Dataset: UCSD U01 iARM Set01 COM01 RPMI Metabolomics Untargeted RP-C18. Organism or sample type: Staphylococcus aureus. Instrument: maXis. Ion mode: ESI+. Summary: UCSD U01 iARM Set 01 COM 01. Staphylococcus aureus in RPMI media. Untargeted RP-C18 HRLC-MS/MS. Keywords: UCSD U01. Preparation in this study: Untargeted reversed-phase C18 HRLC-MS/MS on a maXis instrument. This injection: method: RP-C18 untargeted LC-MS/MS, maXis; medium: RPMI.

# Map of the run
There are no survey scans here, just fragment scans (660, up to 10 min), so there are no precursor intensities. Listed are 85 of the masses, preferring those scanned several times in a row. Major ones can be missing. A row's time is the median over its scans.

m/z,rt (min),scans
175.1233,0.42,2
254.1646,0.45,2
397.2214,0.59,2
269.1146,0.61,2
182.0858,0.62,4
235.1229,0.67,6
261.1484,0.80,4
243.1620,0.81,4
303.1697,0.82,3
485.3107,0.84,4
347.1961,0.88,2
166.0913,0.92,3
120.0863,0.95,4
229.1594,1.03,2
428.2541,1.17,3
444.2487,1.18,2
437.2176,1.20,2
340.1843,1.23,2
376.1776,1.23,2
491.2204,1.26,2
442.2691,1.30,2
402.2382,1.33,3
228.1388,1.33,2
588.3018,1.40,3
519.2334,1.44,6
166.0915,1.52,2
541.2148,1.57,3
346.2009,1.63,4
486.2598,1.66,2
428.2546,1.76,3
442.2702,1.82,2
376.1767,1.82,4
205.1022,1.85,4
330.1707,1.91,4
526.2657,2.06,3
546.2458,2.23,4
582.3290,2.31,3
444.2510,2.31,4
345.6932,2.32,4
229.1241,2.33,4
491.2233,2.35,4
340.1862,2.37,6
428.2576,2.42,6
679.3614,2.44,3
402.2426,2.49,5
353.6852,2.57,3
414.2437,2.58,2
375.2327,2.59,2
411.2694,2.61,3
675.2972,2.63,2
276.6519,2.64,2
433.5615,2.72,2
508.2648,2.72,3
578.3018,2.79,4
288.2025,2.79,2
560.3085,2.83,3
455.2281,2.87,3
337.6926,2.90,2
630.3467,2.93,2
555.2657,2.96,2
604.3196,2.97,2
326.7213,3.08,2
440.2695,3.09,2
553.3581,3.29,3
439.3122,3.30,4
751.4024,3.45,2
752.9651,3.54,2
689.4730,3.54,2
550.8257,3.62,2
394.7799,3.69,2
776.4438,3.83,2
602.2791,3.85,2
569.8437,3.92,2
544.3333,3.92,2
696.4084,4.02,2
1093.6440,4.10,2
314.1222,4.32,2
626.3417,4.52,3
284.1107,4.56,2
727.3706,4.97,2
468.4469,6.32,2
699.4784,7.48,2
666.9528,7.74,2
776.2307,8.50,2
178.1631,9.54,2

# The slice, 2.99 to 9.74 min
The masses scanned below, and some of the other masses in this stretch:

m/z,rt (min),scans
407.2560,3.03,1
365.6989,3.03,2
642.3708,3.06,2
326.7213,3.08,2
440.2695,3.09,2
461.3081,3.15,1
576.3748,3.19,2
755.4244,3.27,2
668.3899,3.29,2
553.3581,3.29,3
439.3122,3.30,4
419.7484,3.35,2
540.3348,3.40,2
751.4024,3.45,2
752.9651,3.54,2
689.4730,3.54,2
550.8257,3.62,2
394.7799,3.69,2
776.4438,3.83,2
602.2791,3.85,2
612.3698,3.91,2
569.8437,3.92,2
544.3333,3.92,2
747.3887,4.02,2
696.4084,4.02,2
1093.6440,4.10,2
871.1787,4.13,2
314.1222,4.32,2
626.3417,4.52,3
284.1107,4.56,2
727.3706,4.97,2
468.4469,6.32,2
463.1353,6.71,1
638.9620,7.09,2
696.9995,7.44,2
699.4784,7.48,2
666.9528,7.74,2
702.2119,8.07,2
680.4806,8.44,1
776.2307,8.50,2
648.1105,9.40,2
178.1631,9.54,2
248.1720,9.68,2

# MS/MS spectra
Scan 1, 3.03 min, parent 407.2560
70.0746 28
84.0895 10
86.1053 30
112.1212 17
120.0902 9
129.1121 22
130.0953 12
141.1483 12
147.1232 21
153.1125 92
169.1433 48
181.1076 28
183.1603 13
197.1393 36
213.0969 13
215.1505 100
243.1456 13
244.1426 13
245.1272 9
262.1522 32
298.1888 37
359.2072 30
Small ions: 147.1232 C5H15N4O+, 129.1121 C5H13N4+.

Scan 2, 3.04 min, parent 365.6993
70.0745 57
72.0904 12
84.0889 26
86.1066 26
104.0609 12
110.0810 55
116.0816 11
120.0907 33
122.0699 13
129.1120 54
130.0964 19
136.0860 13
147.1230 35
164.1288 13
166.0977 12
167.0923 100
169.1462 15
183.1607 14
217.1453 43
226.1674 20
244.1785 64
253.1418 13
Small ions: 129.1120 C5H13N4+.

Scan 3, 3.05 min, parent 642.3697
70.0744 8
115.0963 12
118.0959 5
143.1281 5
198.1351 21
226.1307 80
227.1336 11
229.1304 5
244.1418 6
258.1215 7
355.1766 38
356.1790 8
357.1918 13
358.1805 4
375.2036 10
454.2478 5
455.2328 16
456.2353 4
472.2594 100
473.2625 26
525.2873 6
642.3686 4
Small ions: 118.0959 C4H12N3O+, 115.0963 C4H11N4+.

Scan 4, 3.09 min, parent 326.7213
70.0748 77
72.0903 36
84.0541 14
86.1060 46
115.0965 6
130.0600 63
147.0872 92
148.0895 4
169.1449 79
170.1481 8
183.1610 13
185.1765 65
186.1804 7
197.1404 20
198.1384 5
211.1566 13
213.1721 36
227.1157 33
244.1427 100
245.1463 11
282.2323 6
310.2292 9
Small ions: 115.0965 C4H11N4+, 84.0541 C3H6N3+.

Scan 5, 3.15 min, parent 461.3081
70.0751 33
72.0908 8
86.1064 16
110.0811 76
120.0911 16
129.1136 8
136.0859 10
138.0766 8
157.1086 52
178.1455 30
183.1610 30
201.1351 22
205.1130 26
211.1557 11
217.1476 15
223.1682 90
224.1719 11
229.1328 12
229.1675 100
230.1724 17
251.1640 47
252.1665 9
No confident match or formula.

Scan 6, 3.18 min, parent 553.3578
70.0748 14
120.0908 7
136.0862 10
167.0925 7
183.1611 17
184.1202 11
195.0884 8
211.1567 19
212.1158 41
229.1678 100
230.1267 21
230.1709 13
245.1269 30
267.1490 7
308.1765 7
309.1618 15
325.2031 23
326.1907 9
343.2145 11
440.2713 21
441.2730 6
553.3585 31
C24H45N10O5+ fits the precursor's mass; [M+H]+ of C24H44N10O5. Structure not assigned.
Peaks:
136.0862 = C7H10N3+
183.1611 = C9H19N4+
184.1202 = C7H14N5O+
195.0884 = C8H11N4O2+
211.1567 = C10H19N4O+
267.1490 = C17H19N2O+
309.1618 = C8H21N8O5+
440.2713 = C18H34N9O4+
553.3585 = C24H45N10O5+ (precursor)

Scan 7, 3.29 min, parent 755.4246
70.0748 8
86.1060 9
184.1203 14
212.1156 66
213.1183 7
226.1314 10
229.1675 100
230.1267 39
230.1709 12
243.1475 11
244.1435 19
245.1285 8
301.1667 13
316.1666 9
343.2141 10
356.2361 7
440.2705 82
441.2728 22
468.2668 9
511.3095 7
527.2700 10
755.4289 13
Ranked ion formulas (unconfirmed): C40H59N4O10+, score 0.08.

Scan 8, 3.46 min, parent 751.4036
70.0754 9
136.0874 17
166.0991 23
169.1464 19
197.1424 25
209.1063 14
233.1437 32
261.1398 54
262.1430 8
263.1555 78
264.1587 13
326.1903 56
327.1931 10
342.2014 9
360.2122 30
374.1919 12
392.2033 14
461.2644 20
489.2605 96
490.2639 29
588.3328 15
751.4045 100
Ranked ion formulas (unconfirmed): C38H59N2O13+, score 0.15.

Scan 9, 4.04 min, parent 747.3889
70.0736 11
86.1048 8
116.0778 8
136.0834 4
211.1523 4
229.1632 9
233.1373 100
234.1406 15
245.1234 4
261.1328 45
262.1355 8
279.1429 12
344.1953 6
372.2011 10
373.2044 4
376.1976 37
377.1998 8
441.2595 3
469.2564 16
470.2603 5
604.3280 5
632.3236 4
Unknown.

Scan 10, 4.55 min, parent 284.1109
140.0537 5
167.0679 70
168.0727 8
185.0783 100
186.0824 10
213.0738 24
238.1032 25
Ranked ion formulas (unconfirmed): C11H19NNaO6+, score 0.17. Mass differences fit CH2O2 to 238.1032.

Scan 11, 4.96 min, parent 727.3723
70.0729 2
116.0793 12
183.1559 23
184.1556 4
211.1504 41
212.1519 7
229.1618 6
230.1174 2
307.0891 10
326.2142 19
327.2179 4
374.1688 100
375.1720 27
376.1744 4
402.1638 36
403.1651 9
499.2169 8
Formula C39H47FN8O5 ([M+H]+), rings plus double bonds: 20. No structure assigned.
Peaks:
183.1559 = C12H20F+
184.1556 = C8H18N5+
229.1618 = C13H22FO2+

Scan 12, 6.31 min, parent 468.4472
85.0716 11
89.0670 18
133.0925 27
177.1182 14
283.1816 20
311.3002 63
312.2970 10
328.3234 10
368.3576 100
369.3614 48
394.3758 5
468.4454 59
Ion formula probably C29H58NO3+. The call may need more than this one scan. Some main peaks are unassigned, so the spectrum may be mixed.

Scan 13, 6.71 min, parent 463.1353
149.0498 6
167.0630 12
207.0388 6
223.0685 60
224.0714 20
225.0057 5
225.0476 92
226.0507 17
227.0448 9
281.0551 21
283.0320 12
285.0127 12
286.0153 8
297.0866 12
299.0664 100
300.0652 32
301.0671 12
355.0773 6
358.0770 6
Ion formula C23H22F3N2O3S+; adduct and structure open. Estimated probability 0.92.
Peaks:
149.0498 = C8H6FN2+

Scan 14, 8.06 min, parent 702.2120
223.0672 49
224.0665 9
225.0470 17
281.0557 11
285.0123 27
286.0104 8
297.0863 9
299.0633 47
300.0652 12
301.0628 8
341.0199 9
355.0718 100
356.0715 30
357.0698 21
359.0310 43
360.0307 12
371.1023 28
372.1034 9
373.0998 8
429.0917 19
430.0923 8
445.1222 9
Reads as siloxane background ion. Estimated probability 0.95.

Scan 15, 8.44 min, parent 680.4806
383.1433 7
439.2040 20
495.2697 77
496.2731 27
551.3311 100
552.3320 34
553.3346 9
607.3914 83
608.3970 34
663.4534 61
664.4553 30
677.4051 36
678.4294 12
Ion formula probably C42H67NO4P+. Estimated probability 0.86. Likely class: Organic phosphoric acids and derivatives.
Peaks:
383.1433 = C22H24O4P+
439.2040 = C26H32O4P+
495.2697 = C30H40O4P+
551.3311 = C34H48O4P+
607.3914 = C38H56O4P+ (C4H11N lost)
663.4534 = C42H64O4P+ (NH3 lost)

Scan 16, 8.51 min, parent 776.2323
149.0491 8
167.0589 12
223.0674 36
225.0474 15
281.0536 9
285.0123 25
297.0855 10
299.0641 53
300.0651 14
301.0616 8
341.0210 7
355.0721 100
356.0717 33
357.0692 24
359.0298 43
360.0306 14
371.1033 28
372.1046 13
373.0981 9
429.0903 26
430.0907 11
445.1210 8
Reads as siloxane background ion. Estimated probability 0.95.

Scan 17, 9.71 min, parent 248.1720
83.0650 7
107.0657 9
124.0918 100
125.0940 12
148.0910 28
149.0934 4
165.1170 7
Ion formula probably C12H19N6+. What was isolated is the M+1 isotope of that ion.

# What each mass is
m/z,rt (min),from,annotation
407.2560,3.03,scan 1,no label
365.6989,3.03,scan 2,no label
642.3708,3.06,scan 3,no label
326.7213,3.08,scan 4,no label
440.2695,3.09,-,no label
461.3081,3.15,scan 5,no label
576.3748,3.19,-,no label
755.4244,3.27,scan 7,no label
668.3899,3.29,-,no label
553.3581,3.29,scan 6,probably C24H44N10O5 [M+H]+
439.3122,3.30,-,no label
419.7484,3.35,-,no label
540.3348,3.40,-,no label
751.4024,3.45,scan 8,no label
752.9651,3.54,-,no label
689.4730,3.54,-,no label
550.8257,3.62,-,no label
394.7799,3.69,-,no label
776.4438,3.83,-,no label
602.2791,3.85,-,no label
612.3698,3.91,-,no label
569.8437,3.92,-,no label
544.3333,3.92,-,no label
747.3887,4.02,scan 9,no label
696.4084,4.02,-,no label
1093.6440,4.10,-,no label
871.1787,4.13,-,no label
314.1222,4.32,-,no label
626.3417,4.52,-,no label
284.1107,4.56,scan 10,no label
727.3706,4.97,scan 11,probably C39H47FN8O5 [M+H]+
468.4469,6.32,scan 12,tentatively C29H58NO3+ (the spectrum may be mixed)
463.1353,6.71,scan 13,C23H22F3N2O3S+
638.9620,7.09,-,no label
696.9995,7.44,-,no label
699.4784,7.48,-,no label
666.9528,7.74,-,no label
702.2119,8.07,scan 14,probably a siloxane background ion
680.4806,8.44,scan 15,tentatively C42H67NO4P+
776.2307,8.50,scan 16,probably a siloxane background ion
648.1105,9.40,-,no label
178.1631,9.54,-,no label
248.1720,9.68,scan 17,perhaps an isotope peak of C12H19N6+